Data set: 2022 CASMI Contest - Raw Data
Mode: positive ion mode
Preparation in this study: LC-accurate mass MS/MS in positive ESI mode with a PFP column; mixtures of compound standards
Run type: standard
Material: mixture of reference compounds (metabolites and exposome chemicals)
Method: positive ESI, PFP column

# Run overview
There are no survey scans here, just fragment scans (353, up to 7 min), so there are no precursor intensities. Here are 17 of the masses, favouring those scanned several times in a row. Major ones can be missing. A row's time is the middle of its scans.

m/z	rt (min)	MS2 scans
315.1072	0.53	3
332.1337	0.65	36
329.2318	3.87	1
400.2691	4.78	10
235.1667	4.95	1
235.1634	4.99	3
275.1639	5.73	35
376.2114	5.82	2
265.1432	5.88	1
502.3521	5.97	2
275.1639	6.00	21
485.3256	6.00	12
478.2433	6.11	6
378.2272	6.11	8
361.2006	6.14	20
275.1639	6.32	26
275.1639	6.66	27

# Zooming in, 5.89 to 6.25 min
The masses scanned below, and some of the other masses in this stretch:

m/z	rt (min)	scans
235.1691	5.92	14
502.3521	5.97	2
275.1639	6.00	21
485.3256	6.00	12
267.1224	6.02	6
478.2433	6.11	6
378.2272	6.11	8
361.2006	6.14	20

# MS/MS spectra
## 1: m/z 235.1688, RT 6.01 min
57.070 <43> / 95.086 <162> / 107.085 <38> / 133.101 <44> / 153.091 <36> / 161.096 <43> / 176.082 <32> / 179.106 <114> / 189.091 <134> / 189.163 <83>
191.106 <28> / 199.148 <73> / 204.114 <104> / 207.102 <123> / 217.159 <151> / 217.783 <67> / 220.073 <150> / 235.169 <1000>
Likely Valerenic acid, CC(=CC1CCC(C)C2CCC(C)=C12)C(=O)O (C15H22O2, [M+H]+). Likely class: Prenol lipids.
Ranked candidates for C15H22O2 [M+H]+: 84% Valerenic acid, CC(=CC1CCC(C)C2CCC(C)=C12)C(=O)O | 3% Isocostic acid, C=C(C(=O)O)C1CCC2(C)CCCC(C)=C2C1 | 13% none of these
Fragment ions: 57.070 = C4H9+ | 95.086 = C7H11+ | 107.085 = C8H11+ | 133.101 = C10H13+ | 153.091 = C9H13O2+ (C6H10 lost) | 161.096 = C11H13O+ (C4H10O lost) | 179.106 = C11H15O2+ (C4H8 lost) | 189.163 = C14H21+ (CH2O2 lost) | 191.106 = C12H15O2+ (C3H8 lost) | 199.148 = C15H19+ (2 H2O lost) | 217.159 = C15H21O+ (H2O lost) | 235.169 = C15H23O2+ (precursor)

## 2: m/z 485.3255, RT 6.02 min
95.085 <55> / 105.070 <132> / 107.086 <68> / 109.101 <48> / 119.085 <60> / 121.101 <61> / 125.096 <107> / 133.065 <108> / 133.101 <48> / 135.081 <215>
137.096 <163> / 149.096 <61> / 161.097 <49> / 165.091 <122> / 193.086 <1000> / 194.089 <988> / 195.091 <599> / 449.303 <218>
Composition C30H45O5+; not identified further. Likely class: Prenol lipids. This scan alone may not settle the call.
Fragment ions: 95.085 = C7H11+ | 105.070 = C8H9+ | 107.086 = C8H11+ | 109.101 = C8H13+ | 119.085 = C9H11+ | 121.101 = C9H13+ | 125.096 = C8H13O+ | 133.065 = C9H9O+ | 133.101 = C10H13+ | 135.081 = C9H11O+ | 137.096 = C9H13O+ | 149.096 = C10H13O+ | 161.097 = C11H13O+ | 165.091 = C10H13O2+ | 193.086 = C11H13O3+

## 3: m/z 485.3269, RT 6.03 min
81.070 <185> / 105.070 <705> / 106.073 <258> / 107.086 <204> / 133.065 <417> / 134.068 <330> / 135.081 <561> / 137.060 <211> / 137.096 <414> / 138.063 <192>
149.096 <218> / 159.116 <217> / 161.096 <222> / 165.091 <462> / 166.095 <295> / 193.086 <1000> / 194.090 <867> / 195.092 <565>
Composition C30H45O5+; not identified further. Likely class: Prenol lipids. This scan alone may not settle the call.
Fragment ions: 81.070 = C6H9+ | 105.070 = C8H9+ | 107.086 = C8H11+ | 133.065 = C9H9O+ | 135.081 = C9H11O+ | 137.060 = C8H9O2+ | 137.096 = C9H13O+ | 149.096 = C10H13O+ | 159.116 = C12H15+ | 161.096 = C11H13O+ | 165.091 = C10H13O2+ | 193.086 = C11H13O3+

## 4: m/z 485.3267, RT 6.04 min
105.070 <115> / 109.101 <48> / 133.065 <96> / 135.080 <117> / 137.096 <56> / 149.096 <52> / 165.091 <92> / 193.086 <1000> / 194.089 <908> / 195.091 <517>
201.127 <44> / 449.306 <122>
Composition C30H45O5+; not identified further. This scan alone may not settle the call. Much of the strong signal is not assigned to this ion.

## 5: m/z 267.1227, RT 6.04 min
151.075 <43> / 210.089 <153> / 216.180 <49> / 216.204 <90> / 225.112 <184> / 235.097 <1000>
Ion C14H19O5+, likely [M+H]+ of C14H18O5; structure open.
Fragment ions: 151.075 = C9H11O2+ | 210.089 = C11H14O4+• | 225.112 = C12H17O4+ (C2H2O lost) | 235.097 = C13H15O4+ (CH4O lost)

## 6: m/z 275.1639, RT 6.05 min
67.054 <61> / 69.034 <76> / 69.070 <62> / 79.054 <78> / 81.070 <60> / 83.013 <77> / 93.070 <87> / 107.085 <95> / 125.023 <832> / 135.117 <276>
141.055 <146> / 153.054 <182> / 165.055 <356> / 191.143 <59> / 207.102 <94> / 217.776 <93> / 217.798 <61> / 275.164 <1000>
Ion C17H23O3+, likely [M+H]+ of C17H22O3; structure open.
Ranked candidates for C17H22O3 [M+H]+: 24% Cc1c(O)cc(C2C(C)C=CC3CCCCC32)oc1=O | 19% CC=CC=CCCCCC=Cc1cc(O)c(C)c(=O)o1 | 57% none of these
Fragment ions: 67.054 = C5H7+ | 69.034 = C4H5O+ | 69.070 = C5H9+ | 79.054 = C6H7+ | 81.070 = C6H9+ | 83.013 = C4H3O2+ | 93.070 = C7H9+ | 107.085 = C8H11+ | 125.023 = C6H5O3+ | 135.117 = C10H15+ | 141.055 = C7H9O3+ | 153.054 = C8H9O3+ | 165.055 = C9H9O3+ | 191.143 = C13H19O+ (C4H4O2 lost) | 207.102 = C12H15O3+ (C5H8 lost) | 275.164 = C17H23O3+ (precursor)

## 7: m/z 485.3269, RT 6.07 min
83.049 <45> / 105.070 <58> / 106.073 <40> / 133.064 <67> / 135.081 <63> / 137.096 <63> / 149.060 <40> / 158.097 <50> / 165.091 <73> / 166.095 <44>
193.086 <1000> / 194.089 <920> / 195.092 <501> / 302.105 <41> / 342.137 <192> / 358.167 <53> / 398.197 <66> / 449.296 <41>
Tentative composition C30H45O5+. This scan alone may not settle the call. Much of the strong signal is not assigned to this ion.

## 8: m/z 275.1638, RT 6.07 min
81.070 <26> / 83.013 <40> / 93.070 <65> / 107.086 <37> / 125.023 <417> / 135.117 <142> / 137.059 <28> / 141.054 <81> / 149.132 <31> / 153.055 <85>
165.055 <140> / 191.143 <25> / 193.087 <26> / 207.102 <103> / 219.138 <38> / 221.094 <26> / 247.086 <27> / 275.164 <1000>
Ion C17H23O3+, likely [M+H]+ of C17H22O3; structure open.
Ranked candidates for C17H22O3 [M+H]+: 24% Cc1c(O)cc(C2C(C)C=CC3CCCCC32)oc1=O | 19% CC=CC=CCCCCC=Cc1cc(O)c(C)c(=O)o1 | 57% none of these
Fragment ions: 81.070 = C6H9+ | 83.013 = C4H3O2+ | 93.070 = C7H9+ | 107.086 = C8H11+ | 125.023 = C6H5O3+ | 135.117 = C10H15+ | 137.059 = C8H9O2+ | 141.054 = C7H9O3+ | 149.132 = C11H17+ | 153.055 = C8H9O3+ | 165.055 = C9H9O3+ | 191.143 = C13H19O+ (C4H4O2 lost) | 207.102 = C12H15O3+ (C5H8 lost) | 219.138 = C14H19O2+ (C3H4O lost) | 275.164 = C17H23O3+ (precursor)

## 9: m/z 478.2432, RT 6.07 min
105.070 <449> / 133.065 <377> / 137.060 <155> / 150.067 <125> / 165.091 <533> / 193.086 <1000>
Ion C25H36NO8+, likely [M+NH4]+ of C25H32O8; structure open. Likely class: Benzene and substituted derivatives.
Fragment ions: 105.070 = C8H9+ | 133.065 = C9H9O+ | 137.060 = C8H9O2+ | 150.067 = C9H10O2+• | 165.091 = C10H13O2+ | 193.086 = C11H13O3+

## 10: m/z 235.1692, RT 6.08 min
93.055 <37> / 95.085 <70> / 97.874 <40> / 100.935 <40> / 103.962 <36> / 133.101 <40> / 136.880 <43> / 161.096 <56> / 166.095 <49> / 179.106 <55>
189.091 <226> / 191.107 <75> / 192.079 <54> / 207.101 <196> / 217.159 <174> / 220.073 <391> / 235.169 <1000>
Composition C15H23O2+; not identified further.

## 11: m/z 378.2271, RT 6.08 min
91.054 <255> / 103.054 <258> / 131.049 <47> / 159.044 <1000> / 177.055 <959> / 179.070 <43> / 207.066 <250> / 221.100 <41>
Composition C21H32NO5+; not identified further.
Fragment ions: 91.054 = C7H7+ | 103.054 = C8H7+ | 131.049 = C9H7O+ | 159.044 = C10H7O2+ | 177.055 = C10H9O3+ | 179.070 = C10H11O3+ | 207.066 = C11H11O4+

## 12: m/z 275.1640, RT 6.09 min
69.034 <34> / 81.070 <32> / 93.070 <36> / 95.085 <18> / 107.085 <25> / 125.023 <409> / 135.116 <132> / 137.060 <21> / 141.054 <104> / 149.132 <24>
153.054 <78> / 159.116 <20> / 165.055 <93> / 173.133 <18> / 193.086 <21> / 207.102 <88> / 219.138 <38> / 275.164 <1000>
Composition C17H23O3+; not identified further.
Ranked candidates: 43% Cc1c(O)cc(C2C(C)C=CC3CCCCC32)oc1=O as [M+H]+ | 7% CC=CC=CCCCCC=Cc1cc(O)c(C)c(=O)o1 as [M+H]+ | 5% CC=CC=CCCCCC=Cc1cc(OC)cc(=O)o1 as [M+H]+ (in silico) | 4% Sclerketide D, CC(=CC(C)C(C)O)CCC(O)Cc1cc(O)c(C)c(=O)o1 as [M+H-2H2O]+ | 41% none of these
Fragment ions: 69.034 = C4H5O+ | 81.070 = C6H9+ | 93.070 = C7H9+ | 95.085 = C7H11+ | 107.085 = C8H11+ | 125.023 = C6H5O3+ | 135.116 = C10H15+ | 137.060 = C8H9O2+ | 141.054 = C7H9O3+ | 149.132 = C11H17+ | 153.054 = C8H9O3+ | 159.116 = C12H15+ | 165.055 = C9H9O3+ | 173.133 = C13H17+ | 193.086 = C11H13O3+ (C6H10 lost) | 207.102 = C12H15O3+ (C5H8 lost) | 219.138 = C14H19O2+ (C3H4O lost) | 275.164 = C17H23O3+ (precursor)

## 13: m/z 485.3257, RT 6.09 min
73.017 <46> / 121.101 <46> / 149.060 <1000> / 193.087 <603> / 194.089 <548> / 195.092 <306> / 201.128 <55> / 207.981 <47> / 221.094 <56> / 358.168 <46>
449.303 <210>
Tentative composition C30H45O5+.
Ranked candidates for C30H44O5 [M+H]+: 7% CC(CCC(=O)Oc1ccc(O)cc1)C1CCC2C3C(O)CC4CC(O)CCC4(C)C3CCC12C | 5% CC(CCC(=O)Oc1ccc(O)cc1)C1CCC2C3CCC4CC(O)CCC4(C)C3CC(O)C12C | 4% CC(CCC(=O)Oc1ccccc1O)C1CCC2C3C(O)CC4CC(O)CCC4(C)C3CCC12C | 84% none of these
Fragment ions: 121.101 = C9H13+ | 149.060 = C9H9O2+ | 193.087 = C11H13O3+

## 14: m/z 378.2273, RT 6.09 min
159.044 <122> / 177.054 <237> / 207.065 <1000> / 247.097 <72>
Composition C21H32NO5+; not identified further.
Fragment ions: 159.044 = C10H7O2+ | 177.054 = C10H9O3+ | 207.065 = C11H11O4+ | 247.097 = C14H15O4+

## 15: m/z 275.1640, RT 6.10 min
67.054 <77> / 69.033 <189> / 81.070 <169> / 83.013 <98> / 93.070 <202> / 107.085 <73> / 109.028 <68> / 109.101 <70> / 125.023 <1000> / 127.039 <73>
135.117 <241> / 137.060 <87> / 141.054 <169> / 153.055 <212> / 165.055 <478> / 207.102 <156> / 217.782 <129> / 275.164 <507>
Ion C17H23O3+, likely [M+H]+ of C17H22O3; structure open.
Ranked candidates for C17H22O3 [M+H]+: 24% Cc1c(O)cc(C2C(C)C=CC3CCCCC32)oc1=O | 19% CC=CC=CCCCCC=Cc1cc(O)c(C)c(=O)o1 | 57% none of these
Fragment ions: 67.054 = C5H7+ | 69.033 = C4H5O+ | 81.070 = C6H9+ | 83.013 = C4H3O2+ | 93.070 = C7H9+ | 107.085 = C8H11+ | 109.028 = C6H5O2+ | 109.101 = C8H13+ | 125.023 = C6H5O3+ | 127.039 = C6H7O3+ | 135.117 = C10H15+ | 137.060 = C8H9O2+ | 141.054 = C7H9O3+ | 153.055 = C8H9O3+ | 165.055 = C9H9O3+ | 207.102 = C12H15O3+ (C5H8 lost) | 275.164 = C17H23O3+ (precursor)

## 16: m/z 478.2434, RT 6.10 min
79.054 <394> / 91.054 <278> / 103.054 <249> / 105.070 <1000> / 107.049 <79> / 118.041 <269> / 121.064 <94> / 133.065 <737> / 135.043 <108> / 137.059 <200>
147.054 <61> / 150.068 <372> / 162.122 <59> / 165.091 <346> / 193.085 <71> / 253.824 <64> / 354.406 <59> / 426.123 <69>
Ion C25H36NO8+, likely [M+NH4]+ of C25H32O8; structure open. Likely class: Benzene and substituted derivatives.
Ranked candidates for C25H32O8 [M+NH4]+: 34% C=CCc1cc(OC)c(OC(C)C(OC(C)=O)c2cc(OC)c(OC)c(OC)c2)c(OC)c1 | 66% none of these
Fragment ions: 79.054 = C6H7+ | 91.054 = C7H7+ | 103.054 = C8H7+ | 105.070 = C8H9+ | 107.049 = C7H7O+ | 118.041 = C8H6O+• | 121.064 = C8H9O+ | 133.065 = C9H9O+ | 135.043 = C8H7O2+ | 137.059 = C8H9O2+ | 150.068 = C9H10O2+• | 165.091 = C10H13O2+

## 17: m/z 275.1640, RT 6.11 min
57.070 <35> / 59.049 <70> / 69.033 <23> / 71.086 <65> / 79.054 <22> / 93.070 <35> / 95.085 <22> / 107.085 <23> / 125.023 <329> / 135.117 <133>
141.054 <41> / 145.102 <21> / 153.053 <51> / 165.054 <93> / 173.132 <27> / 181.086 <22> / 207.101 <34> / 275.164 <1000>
Ion C17H23O3+, likely [M+H]+ of C17H22O3; structure open. Likely class: Pyrans.
Ranked candidates for C17H22O3 [M+H]+: 13% Cc1c(O)cc(C2C(C)C=CC3CCCCC32)oc1=O | 4% CC=CC=CCCCCC=Cc1cc(O)c(C)c(=O)o1 | 83% none of these
Fragment ions: 57.070 = C4H9+ | 59.049 = C3H7O+ | 69.033 = C4H5O+ | 71.086 = C5H11+ | 79.054 = C6H7+ | 93.070 = C7H9+ | 95.085 = C7H11+ | 107.085 = C8H11+ | 125.023 = C6H5O3+ | 135.117 = C10H15+ | 141.054 = C7H9O3+ | 145.102 = C11H13+ | 165.054 = C9H9O3+ | 173.132 = C13H17+ | 181.086 = C10H13O3+ (C7H10 lost) | 207.101 = C12H15O3+ (C5H8 lost) | 275.164 = C17H23O3+ (precursor)

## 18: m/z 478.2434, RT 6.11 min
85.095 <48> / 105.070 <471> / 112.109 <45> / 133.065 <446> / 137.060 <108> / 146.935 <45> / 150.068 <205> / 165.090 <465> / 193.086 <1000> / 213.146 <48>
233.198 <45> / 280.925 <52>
Ion C25H36NO8+, likely [M+NH4]+ of C25H32O8; structure open. Likely class: Benzene and substituted derivatives.
Fragment ions: 105.070 = C8H9+ | 133.065 = C9H9O+ | 137.060 = C8H9O2+ | 150.068 = C9H10O2+• | 165.090 = C10H13O2+ | 193.086 = C11H13O3+

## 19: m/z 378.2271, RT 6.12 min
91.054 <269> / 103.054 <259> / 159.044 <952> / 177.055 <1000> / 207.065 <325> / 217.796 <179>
Composition C21H32NO5+; not identified further.
Fragment ions: 91.054 = C7H7+ | 103.054 = C8H7+ | 159.044 = C10H7O2+ | 177.055 = C10H9O3+ | 207.065 = C11H11O4+

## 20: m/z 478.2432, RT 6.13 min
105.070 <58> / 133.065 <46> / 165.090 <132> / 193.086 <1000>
Ion C25H36NO8+, likely [M+NH4]+ of C25H32O8; structure open. Likely class: Benzene and substituted derivatives.
Fragment ions: 105.070 = C8H9+ | 133.065 = C9H9O+ | 165.090 = C10H13O2+ | 193.086 = C11H13O3+

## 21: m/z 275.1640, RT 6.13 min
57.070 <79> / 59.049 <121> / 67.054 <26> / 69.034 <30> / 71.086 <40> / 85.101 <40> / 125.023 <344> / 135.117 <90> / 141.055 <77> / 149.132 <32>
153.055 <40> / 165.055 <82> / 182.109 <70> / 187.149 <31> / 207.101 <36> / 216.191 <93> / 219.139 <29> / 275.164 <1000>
Composition C17H23O3+; not identified further. Likely class: Pyrans.
Fragment ions: 57.070 = C4H9+ | 59.049 = C3H7O+ | 67.054 = C5H7+ | 69.034 = C4H5O+ | 71.086 = C5H11+ | 85.101 = C6H13+ | 125.023 = C6H5O3+ | 135.117 = C10H15+ | 141.055 = C7H9O3+ | 149.132 = C11H17+ | 153.055 = C8H9O3+ | 165.055 = C9H9O3+ | 182.109 = C14H14+• | 187.149 = C14H19+ (C3H4O3 lost) | 207.101 = C12H15O3+ (C5H8 lost) | 219.139 = C14H19O2+ (C3H4O lost) | 275.164 = C17H23O3+ (precursor)

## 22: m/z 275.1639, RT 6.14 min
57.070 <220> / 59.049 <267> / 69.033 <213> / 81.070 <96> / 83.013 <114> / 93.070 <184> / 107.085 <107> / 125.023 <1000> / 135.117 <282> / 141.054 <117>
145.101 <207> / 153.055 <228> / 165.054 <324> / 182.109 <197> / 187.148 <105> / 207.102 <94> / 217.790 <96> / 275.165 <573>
Composition C17H23O3+; not identified further.
Fragment ions: 57.070 = C4H9+ | 59.049 = C3H7O+ | 69.033 = C4H5O+ | 81.070 = C6H9+ | 83.013 = C4H3O2+ | 93.070 = C7H9+ | 107.085 = C8H11+ | 125.023 = C6H5O3+ | 135.117 = C10H15+ | 141.054 = C7H9O3+ | 145.101 = C11H13+ | 153.055 = C8H9O3+ | 165.054 = C9H9O3+ | 182.109 = C14H14+• | 187.148 = C14H19+ (C3H4O3 lost) | 207.102 = C12H15O3+ (C5H8 lost) | 275.165 = C17H23O3+ (precursor)

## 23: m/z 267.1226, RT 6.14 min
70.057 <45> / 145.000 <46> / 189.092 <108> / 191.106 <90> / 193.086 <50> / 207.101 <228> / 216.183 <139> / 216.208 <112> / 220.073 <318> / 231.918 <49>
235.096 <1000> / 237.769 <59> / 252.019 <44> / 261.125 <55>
Ion C14H19O5+, likely [M+H]+ of C14H18O5; structure open.
Fragment ions: 189.092 = C12H13O2+ (C2H6O3 lost) | 191.106 = C12H15O2+ (C2H4O3 lost) | 193.086 = C11H13O3+ (C3H6O2 lost) | 207.101 = C12H15O3+ (C2H4O2 lost) | 220.073 = C12H12O4+• | 235.096 = C13H15O4+ (CH4O lost)

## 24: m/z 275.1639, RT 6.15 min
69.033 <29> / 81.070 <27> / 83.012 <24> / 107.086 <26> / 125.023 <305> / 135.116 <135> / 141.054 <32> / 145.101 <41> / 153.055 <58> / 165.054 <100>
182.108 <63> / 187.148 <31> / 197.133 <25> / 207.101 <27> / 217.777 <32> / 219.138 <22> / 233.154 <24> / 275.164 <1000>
Composition C17H23O3+; not identified further.
Ranked candidates: 43% Cc1c(O)cc(C2C(C)C=CC3CCCCC32)oc1=O as [M+H]+ | 7% CC=CC=CCCCCC=Cc1cc(O)c(C)c(=O)o1 as [M+H]+ | 5% CC=CC=CCCCCC=Cc1cc(OC)cc(=O)o1 as [M+H]+ (in silico) | 4% Sclerketide D, CC(=CC(C)C(C)O)CCC(O)Cc1cc(O)c(C)c(=O)o1 as [M+H-2H2O]+ | 41% none of these
Fragment ions: 69.033 = C4H5O+ | 81.070 = C6H9+ | 83.012 = C4H3O2+ | 107.086 = C8H11+ | 125.023 = C6H5O3+ | 135.116 = C10H15+ | 141.054 = C7H9O3+ | 145.101 = C11H13+ | 153.055 = C8H9O3+ | 165.054 = C9H9O3+ | 182.108 = C14H14+• | 187.148 = C14H19+ (C3H4O3 lost) | 197.133 = C15H17+ (C2H6O3 lost) | 207.101 = C12H15O3+ (C5H8 lost) | 219.138 = C14H19O2+ (C3H4O lost) | 233.154 = C15H21O2+ (C2H2O lost) | 275.164 = C17H23O3+ (precursor)

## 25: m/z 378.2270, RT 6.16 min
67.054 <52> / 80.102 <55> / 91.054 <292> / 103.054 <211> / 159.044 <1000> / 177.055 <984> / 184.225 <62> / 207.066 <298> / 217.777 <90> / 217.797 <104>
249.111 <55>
Composition C21H32NO5+; not identified further.
Ranked candidates: 45% COc1c(C)c2c(c(O)c1CC=C(C)CCCC(C)C(C)=O)C(=O)OC2 as [M+NH4]+ | 12% COc1c(C)c2c(c(O)c1CC=C(C)CCC=C(C)CCO)C(=O)OC2 as [M+NH4]+ | 6% COc1c(C)c2c(c(O)c1CCC(C)CCC(=O)NCC(C)C)C(=O)OC2 as [M+H]+ (in silico) | 37% none of these
Fragment ions: 67.054 = C5H7+ | 91.054 = C7H7+ | 103.054 = C8H7+ | 159.044 = C10H7O2+ | 177.055 = C10H9O3+ | 207.066 = C11H11O4+

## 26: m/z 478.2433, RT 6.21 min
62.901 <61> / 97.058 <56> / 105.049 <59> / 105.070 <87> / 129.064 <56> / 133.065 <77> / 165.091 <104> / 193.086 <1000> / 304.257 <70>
Ion C25H36NO8+, likely [M+NH4]+ of C25H32O8; structure open. Likely class: Benzene and substituted derivatives.
Fragment ions: 105.070 = C8H9+ | 133.065 = C9H9O+ | 165.091 = C10H13O2+ | 193.086 = C11H13O3+

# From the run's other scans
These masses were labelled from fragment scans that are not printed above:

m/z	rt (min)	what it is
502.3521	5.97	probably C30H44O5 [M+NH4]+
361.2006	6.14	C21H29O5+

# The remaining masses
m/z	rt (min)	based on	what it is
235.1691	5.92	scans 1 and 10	likely Valerenic acid, C15H22O2 [M+H]+
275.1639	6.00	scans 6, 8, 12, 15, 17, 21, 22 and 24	probably C17H22O3 [M+H]+
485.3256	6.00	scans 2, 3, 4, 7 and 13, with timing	probably [M+H]+ of the molecule that gives 502.3521 (C30H44O5)
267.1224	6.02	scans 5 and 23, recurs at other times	probably C14H18O5 [M+H]+ (perhaps background, or a peak's tail)
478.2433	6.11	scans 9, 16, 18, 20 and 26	probably C25H32O8 [M+NH4]+
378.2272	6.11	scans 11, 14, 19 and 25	C21H32NO5+

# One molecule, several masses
- At 5.97 min, 2 masses probably come from one molecule, C30H44O5: 502.3521 [M+NH4]+ and 485.3256 [M+H]+.